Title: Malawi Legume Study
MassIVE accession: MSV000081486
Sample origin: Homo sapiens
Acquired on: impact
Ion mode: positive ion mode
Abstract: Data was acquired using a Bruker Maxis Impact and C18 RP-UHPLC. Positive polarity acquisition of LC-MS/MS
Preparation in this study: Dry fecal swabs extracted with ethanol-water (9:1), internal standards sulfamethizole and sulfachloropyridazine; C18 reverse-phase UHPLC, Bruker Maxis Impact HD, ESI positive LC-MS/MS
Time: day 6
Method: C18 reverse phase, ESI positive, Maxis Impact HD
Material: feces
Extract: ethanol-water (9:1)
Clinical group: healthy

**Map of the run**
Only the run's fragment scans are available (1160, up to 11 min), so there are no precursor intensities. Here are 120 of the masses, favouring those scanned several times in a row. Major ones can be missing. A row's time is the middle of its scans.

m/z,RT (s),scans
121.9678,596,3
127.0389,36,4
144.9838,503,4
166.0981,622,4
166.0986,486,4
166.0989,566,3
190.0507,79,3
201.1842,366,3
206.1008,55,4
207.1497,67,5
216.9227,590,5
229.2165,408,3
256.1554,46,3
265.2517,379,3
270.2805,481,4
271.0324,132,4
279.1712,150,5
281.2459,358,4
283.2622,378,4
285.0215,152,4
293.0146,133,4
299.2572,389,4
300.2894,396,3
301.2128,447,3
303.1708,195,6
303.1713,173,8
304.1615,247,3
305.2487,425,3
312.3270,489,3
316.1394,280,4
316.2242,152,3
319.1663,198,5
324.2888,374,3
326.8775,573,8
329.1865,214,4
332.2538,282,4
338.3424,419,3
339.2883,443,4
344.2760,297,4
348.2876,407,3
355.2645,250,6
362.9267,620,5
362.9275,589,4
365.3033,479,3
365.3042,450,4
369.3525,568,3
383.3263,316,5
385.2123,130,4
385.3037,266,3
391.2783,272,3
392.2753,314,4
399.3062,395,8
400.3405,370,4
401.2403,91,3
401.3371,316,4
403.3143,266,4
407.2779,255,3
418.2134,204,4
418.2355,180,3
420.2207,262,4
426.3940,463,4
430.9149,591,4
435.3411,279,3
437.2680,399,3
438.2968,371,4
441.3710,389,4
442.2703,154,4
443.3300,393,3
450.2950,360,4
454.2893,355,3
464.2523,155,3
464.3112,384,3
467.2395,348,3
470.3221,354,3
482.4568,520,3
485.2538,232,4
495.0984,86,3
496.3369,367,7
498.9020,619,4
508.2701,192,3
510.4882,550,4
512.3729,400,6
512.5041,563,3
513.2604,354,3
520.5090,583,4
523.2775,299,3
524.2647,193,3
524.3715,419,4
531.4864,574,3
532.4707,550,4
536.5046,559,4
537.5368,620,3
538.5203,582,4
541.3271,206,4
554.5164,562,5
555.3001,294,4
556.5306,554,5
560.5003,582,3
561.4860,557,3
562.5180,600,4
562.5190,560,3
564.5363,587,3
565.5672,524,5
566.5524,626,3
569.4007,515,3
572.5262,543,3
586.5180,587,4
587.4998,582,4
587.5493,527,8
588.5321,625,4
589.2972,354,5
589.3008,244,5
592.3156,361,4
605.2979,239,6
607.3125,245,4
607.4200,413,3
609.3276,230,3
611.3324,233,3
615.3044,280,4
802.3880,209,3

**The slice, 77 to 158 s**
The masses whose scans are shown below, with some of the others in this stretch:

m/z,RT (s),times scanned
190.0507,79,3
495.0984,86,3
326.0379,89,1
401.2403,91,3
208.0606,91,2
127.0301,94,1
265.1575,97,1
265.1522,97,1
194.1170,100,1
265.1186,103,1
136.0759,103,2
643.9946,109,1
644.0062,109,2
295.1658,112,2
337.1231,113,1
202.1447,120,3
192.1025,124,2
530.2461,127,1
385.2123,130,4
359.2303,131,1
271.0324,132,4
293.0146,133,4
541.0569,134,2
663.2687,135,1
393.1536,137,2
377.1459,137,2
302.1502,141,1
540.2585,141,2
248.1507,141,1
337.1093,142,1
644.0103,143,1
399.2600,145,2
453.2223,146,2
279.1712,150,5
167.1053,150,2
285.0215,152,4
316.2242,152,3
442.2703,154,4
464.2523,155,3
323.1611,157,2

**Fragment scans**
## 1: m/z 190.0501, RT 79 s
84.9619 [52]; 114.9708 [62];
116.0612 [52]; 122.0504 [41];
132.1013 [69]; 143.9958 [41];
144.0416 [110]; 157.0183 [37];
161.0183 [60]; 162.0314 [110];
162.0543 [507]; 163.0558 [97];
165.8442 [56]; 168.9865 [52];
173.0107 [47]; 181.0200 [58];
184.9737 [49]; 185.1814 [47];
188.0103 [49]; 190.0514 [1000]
Likely formula C10H7NO3 ([M+H]+, ion C10H8NO3+). (p = 0.96).
Peaks:
  m/z 162.0543 C9H8NO2+ (loss of CO)
  m/z 190.0514 C10H8NO3+ precursor

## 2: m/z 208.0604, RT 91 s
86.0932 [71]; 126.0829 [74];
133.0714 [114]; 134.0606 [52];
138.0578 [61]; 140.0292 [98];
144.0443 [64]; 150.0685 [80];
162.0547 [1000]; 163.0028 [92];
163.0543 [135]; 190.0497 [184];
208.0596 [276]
Likely formula C10H9NO4 ([M+H]+, ion C10H10NO4+). (p = 0.94).
Candidates for C10H9NO4 [M+H]+, with the chance of each:
  2-(6-hydroxy-2-oxo-1,3-dihydroindol-3-yl)acetic acid, O=C(O)CC1C(=O)Nc2cc(O)ccc21 8%
  2-(7-hydroxy-2-oxo-1,3-dihydroindol-3-yl)acetic acid, O=C(O)CC1C(=O)Nc2c(O)cccc21 7%
  2-(5-hydroxy-2-oxo-1,3-dihydroindol-3-yl)acetic acid, O=C(O)CC1C(=O)Nc2ccc(O)cc21 (in silico) 5%
  none of these 80%
Peaks:
  m/z 134.0606 C8H8NO+ (loss of C2H2O3)
  m/z 144.0443 C9H6NO+ (loss of CH2O2 + H2O)
  m/z 162.0547 C9H8NO2+ (loss of CH2O2)
  m/z 190.0497 C10H8NO3+ (loss of H2O)
  m/z 208.0596 C10H10NO4+ precursor

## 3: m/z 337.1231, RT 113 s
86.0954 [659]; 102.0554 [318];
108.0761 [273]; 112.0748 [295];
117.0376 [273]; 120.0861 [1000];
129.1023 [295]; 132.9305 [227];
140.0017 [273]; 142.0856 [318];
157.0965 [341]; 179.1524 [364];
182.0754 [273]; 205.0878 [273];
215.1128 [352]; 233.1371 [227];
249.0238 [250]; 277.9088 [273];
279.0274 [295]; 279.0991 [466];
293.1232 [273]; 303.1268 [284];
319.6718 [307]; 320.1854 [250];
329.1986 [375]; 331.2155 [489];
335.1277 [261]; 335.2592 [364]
By mass alone: 102.0554 C4H8NO2+, 86.0954 C5H12N+. Often a marker: 86.0954 (leucine or isoleucine immonium); isomers are possible.

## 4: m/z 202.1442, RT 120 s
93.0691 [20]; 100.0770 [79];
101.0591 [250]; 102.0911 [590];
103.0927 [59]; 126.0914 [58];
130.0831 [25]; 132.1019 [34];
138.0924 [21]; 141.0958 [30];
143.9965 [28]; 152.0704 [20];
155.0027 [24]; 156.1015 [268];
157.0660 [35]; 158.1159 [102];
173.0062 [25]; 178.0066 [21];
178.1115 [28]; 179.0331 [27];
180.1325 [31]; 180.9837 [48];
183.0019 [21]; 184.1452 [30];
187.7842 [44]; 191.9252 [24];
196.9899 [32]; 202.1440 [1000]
Likely formula C10H19NO3 ([M+H]+, ion C10H20NO3+). A better scan would help confirm this. (p = 0.89).
Peaks:
  m/z 100.0770 C5H10NO+
  m/z 101.0591 C5H9O2+
  m/z 102.0911 C5H12NO+
  m/z 126.0914 C7H12NO+ (loss of C3H8O2)
  m/z 132.1019 C6H14NO2+ (loss of C4H6O)
  m/z 156.1015 C8H14NO2+ (loss of C2H6O)
  m/z 202.1440 C10H20NO3+ precursor

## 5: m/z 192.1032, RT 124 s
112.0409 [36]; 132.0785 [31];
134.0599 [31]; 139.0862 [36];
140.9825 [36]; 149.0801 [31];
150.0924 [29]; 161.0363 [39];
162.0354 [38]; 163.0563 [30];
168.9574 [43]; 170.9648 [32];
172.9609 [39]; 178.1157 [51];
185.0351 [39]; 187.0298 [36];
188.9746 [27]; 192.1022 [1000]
Tentative composition C11H14NO2+. A better scan would help confirm this.

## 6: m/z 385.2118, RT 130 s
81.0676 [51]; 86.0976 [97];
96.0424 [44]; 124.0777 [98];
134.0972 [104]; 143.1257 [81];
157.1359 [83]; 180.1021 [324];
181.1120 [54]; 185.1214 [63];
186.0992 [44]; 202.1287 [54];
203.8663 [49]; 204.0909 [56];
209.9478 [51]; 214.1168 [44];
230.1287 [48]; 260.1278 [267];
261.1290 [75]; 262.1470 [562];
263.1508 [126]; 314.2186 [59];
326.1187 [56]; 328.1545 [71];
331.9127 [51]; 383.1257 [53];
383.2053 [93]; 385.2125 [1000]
Tentative composition C22H29N2O4+. (p = 0.55).
Peaks:
  m/z 86.0976 C5H12N+
  m/z 134.0972 C9H12N+
  m/z 180.1021 C10H14NO2+
  m/z 260.1278 C15H18NO3+
  m/z 328.1545 C19H22NO4+ (loss of C3H7N)

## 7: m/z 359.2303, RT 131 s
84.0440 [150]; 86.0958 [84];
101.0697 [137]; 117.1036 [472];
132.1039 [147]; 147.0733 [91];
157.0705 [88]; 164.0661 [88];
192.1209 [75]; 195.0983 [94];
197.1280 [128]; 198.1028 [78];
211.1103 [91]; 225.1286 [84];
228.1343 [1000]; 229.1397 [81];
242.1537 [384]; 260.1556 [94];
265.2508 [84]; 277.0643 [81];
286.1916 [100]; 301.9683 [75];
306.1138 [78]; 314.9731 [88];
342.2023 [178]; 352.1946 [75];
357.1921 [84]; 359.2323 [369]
Tentative composition C16H31N4O5+. (p = 0.55).
Candidates for C16H30N4O5 [M+H]+, with the chance of each:
  Val-Gln-Leu, CC(C)CC(NC(=O)C(CCC(N)=O)NC(=O)C(N)C(C)C)C(=O)O 15%
  Val-Gln-Ile, CCC(C)C(NC(=O)C(CCC(N)=O)NC(=O)C(N)C(C)C)C(=O)O 7%
  none of these 78%
Peaks:
  m/z 84.0440 C4H6NO+
  m/z 86.0958 C5H12N+
  m/z 117.1036 C5H13N2O+
  m/z 164.0661 C4H10N3O4+
  m/z 195.0983 C6H15N2O5+
  m/z 197.1280 C10H17N2O2+
  m/z 228.1343 C10H18N3O3+
  m/z 342.2023 C16H28N3O5+ (loss of NH3)
  m/z 359.2323 C16H31N4O5+ precursor

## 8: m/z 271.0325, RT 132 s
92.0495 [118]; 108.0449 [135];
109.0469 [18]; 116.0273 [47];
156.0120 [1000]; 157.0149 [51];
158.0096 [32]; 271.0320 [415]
Level 2: sulfamethizole | C9H10N4O2S2 | [M+H]+ | Cc1nnc(NS(=O)(=O)c2ccc(N)cc2)s1.
Peaks:
  m/z 92.0495 C6H6N+
  m/z 108.0449 C6H6NO+
  m/z 116.0273 C3H6N3S+
  m/z 156.0120 C6H6NO2S+
  m/z 158.0096 C6H8NS2+
  m/z 271.0320 C9H11N4O2S2+ precursor

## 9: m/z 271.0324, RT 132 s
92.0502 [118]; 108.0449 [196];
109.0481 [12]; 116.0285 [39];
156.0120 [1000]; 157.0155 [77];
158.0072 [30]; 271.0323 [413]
[M+H]+ of sulfamethizole (C9H10N4O2S2); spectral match. Cc1nnc(NS(=O)(=O)c2ccc(N)cc2)s1.
Peaks:
  m/z 92.0502 C6H6N+
  m/z 108.0449 C6H6NO+
  m/z 116.0285 C3H6N3S+
  m/z 156.0120 C6H6NO2S+
  m/z 271.0323 C9H11N4O2S2+ precursor

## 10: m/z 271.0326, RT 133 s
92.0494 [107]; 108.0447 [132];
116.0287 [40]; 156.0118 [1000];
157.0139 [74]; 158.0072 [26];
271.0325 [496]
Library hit: sulfamethizole; C9H10N4O2S2; [M+H]+; Cc1nnc(NS(=O)(=O)c2ccc(N)cc2)s1.
Peaks:
  m/z 92.0494 C6H6N+
  m/z 108.0447 C6H6NO+
  m/z 116.0287 C3H6N3S+
  m/z 156.0118 C6H6NO2S+
  m/z 271.0325 C9H11N4O2S2+ precursor

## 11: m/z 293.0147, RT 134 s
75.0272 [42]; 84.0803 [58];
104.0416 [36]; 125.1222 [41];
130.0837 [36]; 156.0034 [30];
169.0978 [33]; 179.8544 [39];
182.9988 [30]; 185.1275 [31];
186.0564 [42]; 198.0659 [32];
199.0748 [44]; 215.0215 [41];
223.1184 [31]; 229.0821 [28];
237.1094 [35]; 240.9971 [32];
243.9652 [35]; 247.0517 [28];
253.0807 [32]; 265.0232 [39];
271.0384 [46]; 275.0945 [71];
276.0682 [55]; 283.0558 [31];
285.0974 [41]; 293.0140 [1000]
Elutes with scan 8, and the two masses fit one molecule, C9H10N4O2S2, as [M+H]+ there and [M+Na]+ here. That would make the ion C9H10N4NaO2S2+.

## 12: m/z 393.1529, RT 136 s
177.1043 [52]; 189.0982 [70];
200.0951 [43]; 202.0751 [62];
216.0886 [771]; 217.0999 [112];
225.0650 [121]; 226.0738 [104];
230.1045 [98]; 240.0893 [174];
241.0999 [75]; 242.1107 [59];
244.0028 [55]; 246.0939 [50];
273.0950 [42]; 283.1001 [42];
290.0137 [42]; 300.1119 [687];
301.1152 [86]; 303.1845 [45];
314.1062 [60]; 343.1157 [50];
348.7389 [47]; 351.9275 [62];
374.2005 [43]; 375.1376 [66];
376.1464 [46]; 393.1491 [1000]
Tentative composition C16H21N6O6+. A better scan would help confirm this. (p = 0.71).
Candidates for C16H20N6O6 [M+H]+, with the chance of each:
  COC(=O)NC(C(=O)OC)C(O)Cc1c(C)nc2n(C)c3nc[nH]c3c(=O)n12 25%
  none of these 75%
Peaks:
  m/z 189.0982 C6H13N4O3+
  m/z 216.0886 C10H10N5O+
  m/z 225.0650 C13H9N2O2+
  m/z 230.1045 C11H12N5O+
  m/z 273.0950 C8H13N6O5+
  m/z 343.1157 C15H15N6O4+
  m/z 393.1491 C16H21N6O6+ precursor

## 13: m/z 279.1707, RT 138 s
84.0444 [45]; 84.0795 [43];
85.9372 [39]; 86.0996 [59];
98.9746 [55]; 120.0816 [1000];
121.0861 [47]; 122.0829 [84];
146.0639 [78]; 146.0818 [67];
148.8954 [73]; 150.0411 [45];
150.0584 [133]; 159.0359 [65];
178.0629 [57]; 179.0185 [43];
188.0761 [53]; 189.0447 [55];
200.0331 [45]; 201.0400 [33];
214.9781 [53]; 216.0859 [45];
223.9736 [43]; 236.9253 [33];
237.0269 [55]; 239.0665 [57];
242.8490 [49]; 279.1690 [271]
Likely formula C15H22N2O3 ([M+H]+, ion C15H23N2O3+). (p = 0.97).
Peaks:
  m/z 84.0444 C4H6NO+
  m/z 120.0816 C8H10N+
  m/z 146.0818 C6H12NO3+
  m/z 279.1690 C15H23N2O3+ precursor

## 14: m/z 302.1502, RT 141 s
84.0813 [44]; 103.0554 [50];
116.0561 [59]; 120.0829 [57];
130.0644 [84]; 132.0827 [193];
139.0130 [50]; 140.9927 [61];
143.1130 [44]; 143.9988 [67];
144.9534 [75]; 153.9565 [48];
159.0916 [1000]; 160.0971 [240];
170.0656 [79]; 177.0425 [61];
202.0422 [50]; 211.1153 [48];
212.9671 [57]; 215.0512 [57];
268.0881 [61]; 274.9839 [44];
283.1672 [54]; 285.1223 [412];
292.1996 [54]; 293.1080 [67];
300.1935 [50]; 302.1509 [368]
Tentatively trp-pro, NC(Cc1c[nH]c2ccccc12)C(=O)N1CCCC1C(=O)O or a related isomer (C16H19N3O3, [M+H]+). (p = 0.58).
Candidates for C16H19N3O3 [M+H]+, with the chance of each:
  trp-pro, NC(Cc1c[nH]c2ccccc12)C(=O)N1CCCC1C(=O)O 45%
  NC(Cc1cc2ccccc2[nH]1)C(=O)N1CCCC1C(=O)O 3%
  none of these 52%
Peaks:
  m/z 84.0813 C5H10N+
  m/z 103.0554 C8H7+
  m/z 130.0644 C9H8N+
  m/z 139.0130 C5H3N2O3+
  m/z 159.0916 C10H11N2+
  m/z 285.1223 C16H17N2O3+ (loss of NH3)
  m/z 302.1509 C16H20N3O3+ precursor

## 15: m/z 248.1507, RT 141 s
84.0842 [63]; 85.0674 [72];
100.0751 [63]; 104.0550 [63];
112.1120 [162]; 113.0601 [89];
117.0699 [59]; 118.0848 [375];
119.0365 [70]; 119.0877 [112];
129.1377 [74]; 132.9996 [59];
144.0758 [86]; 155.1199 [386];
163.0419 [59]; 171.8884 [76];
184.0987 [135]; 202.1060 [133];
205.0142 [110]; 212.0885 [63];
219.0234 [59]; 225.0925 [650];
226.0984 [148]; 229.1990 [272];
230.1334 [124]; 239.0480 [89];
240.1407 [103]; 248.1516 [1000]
Composition C11H22NO5+; not identified further. A better scan would help confirm this. Much of the strong signal is not assigned to this ion.

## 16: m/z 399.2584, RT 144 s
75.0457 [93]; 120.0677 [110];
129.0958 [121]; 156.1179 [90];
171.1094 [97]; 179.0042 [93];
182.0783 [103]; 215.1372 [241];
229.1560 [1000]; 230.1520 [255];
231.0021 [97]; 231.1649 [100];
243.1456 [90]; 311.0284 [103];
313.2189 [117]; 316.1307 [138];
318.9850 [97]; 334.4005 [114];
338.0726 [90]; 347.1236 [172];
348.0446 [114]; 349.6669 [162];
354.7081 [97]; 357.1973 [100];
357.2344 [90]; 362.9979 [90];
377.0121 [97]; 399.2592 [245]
Likely formula C19H34N4O5 ([M+H]+, ion C19H35N4O5+). A better scan would help confirm this. (p = 0.73).
Candidates for C19H34N4O5 [M+H]+, with the chance of each:
  CCC(C)C(NC(=O)C(C)N)C(=O)N1CCCC1C(=O)NC(C(=O)O)C(C)C (in silico) 5%
  CC(C)CC(NC(=O)C(C)N)C(=O)N1CCCC1C(=O)NC(C(=O)O)C(C)C (in silico) 3%
  CC(C)CC(N)C(=O)NC(C)C(=O)N1CCCC1C(=O)NC(C(=O)O)C(C)C (in silico) 3%
  none of these 89%
Peaks:
  m/z 182.0783 C4H12N3O5+
  m/z 229.1560 C11H21N2O3+
  m/z 243.1456 C10H19N4O3+
  m/z 399.2592 C19H35N4O5+ precursor

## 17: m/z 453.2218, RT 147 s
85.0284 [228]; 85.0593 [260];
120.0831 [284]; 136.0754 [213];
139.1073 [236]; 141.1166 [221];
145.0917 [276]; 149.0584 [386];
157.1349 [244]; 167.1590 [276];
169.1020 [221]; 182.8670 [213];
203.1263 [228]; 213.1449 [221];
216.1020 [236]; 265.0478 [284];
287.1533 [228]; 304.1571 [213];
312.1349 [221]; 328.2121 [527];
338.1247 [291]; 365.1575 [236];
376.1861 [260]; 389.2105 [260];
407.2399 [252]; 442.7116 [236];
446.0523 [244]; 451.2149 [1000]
By mass alone: 169.1020 C13H13+, 157.1349 C8H17N2O+, 85.0284 C4H5O2+.

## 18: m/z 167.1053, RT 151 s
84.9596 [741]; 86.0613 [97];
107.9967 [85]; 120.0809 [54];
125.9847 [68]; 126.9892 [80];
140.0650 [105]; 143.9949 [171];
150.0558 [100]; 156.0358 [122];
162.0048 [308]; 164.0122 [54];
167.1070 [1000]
By mass alone: 120.0809 C8H10N+.

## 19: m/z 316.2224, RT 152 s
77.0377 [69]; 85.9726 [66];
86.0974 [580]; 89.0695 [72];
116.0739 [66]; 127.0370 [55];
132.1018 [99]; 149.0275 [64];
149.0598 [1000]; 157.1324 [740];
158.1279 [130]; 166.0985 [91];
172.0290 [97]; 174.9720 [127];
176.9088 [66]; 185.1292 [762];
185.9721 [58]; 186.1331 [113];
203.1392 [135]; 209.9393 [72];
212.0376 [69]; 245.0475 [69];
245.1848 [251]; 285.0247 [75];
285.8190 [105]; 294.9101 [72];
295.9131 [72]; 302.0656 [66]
Likely formula C15H29N3O4 ([M+H]+, ion C15H30N3O4+). (p = 0.93).
Candidates for C15H29N3O4 [M+H]+, with the chance of each:
  Ala-Leu-Leu, CC(C)CC(NC(=O)C(CC(C)C)NC(=O)C(C)N)C(=O)O 7%
  Ala-Ile-Leu, CCC(C)C(NC(=O)C(C)N)C(=O)NC(CC(C)C)C(=O)O 4%
  Ala-Ile-Ile, CCC(C)C(NC(=O)C(NC(=O)C(C)N)C(C)CC)C(=O)O 4%
  Ala-Leu-Ile, CCC(C)C(NC(=O)C(CC(C)C)NC(=O)C(C)N)C(=O)O 4%
  none of these 81%
Peaks:
  m/z 77.0377 C6H5+
  m/z 86.0974 C5H12N+
  m/z 132.1018 C6H14NO2+
  m/z 149.0598 C9H9O2+
  m/z 157.1324 C8H17N2O+
  m/z 158.1279 C7H16N3O+
  m/z 166.0985 C8H12N3O+
  m/z 185.1292 C9H17N2O2+
  m/z 203.1392 C9H19N2O3+
  m/z 245.1848 C12H25N2O3+ (loss of C3H5NO)

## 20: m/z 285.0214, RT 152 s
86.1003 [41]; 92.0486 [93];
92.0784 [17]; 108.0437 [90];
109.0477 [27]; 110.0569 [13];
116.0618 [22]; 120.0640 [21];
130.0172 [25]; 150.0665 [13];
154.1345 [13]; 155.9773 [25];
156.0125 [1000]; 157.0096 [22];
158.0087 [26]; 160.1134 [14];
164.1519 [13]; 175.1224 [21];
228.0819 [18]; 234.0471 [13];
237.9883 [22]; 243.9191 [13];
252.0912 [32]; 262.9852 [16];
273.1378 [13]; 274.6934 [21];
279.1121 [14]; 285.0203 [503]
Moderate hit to Sulfachloropyridazine, Nc1ccc(S(=O)(=O)Nc2ccc(Cl)nn2)cc1; C10H9ClN4O2S as [M+H]+. The formula is firmer than the structure. The spectrum does not separate it from Sulfaclozine (Nc1ccc(S(=O)(=O)Nc2cncc(Cl)n2)cc1).
Peaks:
  m/z 92.0486 C6H6N+
  m/z 108.0437 C6H6NO+
  m/z 130.0172 C4H5ClN3+
  m/z 156.0125 C6H6NO2S+
  m/z 285.0203 C10H10ClN4O2S+ precursor

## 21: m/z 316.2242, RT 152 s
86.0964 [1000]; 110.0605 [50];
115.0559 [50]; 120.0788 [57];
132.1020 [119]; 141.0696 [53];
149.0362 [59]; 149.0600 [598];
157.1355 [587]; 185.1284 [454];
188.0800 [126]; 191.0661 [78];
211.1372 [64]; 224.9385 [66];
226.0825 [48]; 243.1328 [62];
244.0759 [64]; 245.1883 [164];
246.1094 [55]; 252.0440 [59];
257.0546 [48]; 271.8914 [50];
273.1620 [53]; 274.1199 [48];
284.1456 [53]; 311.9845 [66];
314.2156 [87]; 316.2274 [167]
Likely formula C15H29N3O4 ([M+H]+, ion C15H30N3O4+). (p = 0.93).
Candidates for C15H29N3O4 [M+H]+, with the chance of each:
  Ala-Leu-Leu, CC(C)CC(NC(=O)C(CC(C)C)NC(=O)C(C)N)C(=O)O 7%
  Ala-Ile-Leu, CCC(C)C(NC(=O)C(C)N)C(=O)NC(CC(C)C)C(=O)O 4%
  Ala-Ile-Ile, CCC(C)C(NC(=O)C(NC(=O)C(C)N)C(C)CC)C(=O)O 4%
  Ala-Leu-Ile, CCC(C)C(NC(=O)C(CC(C)C)NC(=O)C(C)N)C(=O)O 4%
  none of these 81%
Peaks:
  m/z 86.0964 C5H12N+
  m/z 110.0605 C6H8NO+
  m/z 132.1020 C6H14NO2+
  m/z 141.0696 C11H9+
  m/z 149.0600 C9H9O2+
  m/z 185.1284 C9H17N2O2+
  m/z 243.1328 C11H19N2O4+ (loss of C4H11N)

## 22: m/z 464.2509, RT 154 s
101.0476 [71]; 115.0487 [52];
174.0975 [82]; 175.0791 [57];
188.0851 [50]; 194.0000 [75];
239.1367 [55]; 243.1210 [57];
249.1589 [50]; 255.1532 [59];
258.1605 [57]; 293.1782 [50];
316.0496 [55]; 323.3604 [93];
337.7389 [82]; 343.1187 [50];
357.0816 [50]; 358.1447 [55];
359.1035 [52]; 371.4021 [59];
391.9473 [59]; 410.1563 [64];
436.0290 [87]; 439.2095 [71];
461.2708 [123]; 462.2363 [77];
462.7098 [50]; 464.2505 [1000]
Composition C25H35N3NaO4+; not identified further. This ion alone may not settle the call.

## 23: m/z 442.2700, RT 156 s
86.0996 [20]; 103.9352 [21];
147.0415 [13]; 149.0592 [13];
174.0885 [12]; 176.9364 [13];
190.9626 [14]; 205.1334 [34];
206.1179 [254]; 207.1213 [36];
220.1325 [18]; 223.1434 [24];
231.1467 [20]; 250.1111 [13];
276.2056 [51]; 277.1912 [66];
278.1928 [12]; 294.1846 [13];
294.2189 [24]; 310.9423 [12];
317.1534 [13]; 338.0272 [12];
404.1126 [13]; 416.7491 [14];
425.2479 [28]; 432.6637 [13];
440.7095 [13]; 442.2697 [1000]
Likely formula C25H35N3O4 ([M+H]+, ion C25H36N3O4+). (p = 0.81).
Candidates for C25H35N3O4 [M+H]+, with the chance of each:
  NCCCCN(CCCNC(=O)CCc1ccc(O)cc1)C(=O)CCc1ccc(O)cc1 (in silico) 11%
  O=C(CCc1ccc(O)cc1)NCCCCNCCCNC(=O)CCc1ccc(O)cc1 (in silico) 5%
  none of these 84%
Peaks:
  m/z 149.0592 C9H9O2+
  m/z 205.1334 C12H17N2O+
  m/z 206.1179 C12H16NO2+
  m/z 220.1325 C13H18NO2+
  m/z 223.1434 C12H19N2O2+
  m/z 276.2056 C16H26N3O+
  m/z 277.1912 C16H25N2O2+
  m/z 294.1846 C20H24NO+
  m/z 294.2189 C16H28N3O2+
  m/z 317.1534 C22H21O2+
  m/z 442.2697 C25H36N3O4+ precursor

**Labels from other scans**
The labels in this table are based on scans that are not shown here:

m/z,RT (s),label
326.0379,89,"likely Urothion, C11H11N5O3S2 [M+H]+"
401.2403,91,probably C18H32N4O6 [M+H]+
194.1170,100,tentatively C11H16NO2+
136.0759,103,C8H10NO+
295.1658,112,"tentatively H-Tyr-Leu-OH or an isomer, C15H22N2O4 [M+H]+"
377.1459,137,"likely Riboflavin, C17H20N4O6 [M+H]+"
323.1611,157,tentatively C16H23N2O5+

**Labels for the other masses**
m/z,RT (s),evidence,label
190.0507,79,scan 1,probably C10H7NO3 [M+H]+
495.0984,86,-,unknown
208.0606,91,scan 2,probably C10H9NO4 [M+H]+
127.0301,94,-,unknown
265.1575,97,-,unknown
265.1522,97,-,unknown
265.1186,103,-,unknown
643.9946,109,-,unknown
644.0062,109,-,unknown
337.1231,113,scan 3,unknown
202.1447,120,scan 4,probably C10H19NO3 [M+H]+
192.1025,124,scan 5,tentatively C11H14NO2+
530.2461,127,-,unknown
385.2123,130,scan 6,tentatively C22H29N2O4+
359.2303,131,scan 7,tentatively C16H31N4O5+
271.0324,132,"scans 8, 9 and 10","putatively sulfamethizole, C9H10N4O2S2 [M+H]+, often an added standard"
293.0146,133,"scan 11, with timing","probably [M+Na]+ of the molecule that gives 271.0324 (putatively sulfamethizole), often an added standard"
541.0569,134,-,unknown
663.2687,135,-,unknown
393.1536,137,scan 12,tentatively C16H21N6O6+
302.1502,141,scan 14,"tentatively trp-pro or an isomer, C16H19N3O3 [M+H]+"
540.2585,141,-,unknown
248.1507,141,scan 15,probably C11H22NO5+ (the spectrum may be mixed)
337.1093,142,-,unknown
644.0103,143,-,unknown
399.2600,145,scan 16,probably C19H34N4O5 [M+H]+
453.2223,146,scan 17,unknown
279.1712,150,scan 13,probably C15H22N2O3 [M+H]+
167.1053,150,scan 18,unknown
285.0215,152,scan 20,"tentatively Sulfachloropyridazine or an isomer, C10H9ClN4O2S [M+H]+, often an added standard"
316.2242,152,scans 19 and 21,probably C15H29N3O4 [M+H]+
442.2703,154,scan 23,probably C25H35N3O4 [M+H]+
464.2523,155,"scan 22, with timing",probably [M+Na]+ of the molecule that gives 442.2703 (C25H35N3O4)

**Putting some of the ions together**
- At 132 s, 2 masses probably come from one molecule, putatively sulfamethizole (C9H10N4O2S2), often an added standard: 271.0324 [M+H]+ and 293.0146 [M+Na]+.
- At 154 s, 2 masses probably come from one molecule, C25H35N3O4: 442.2703 [M+H]+ and 464.2523 [M+Na]+.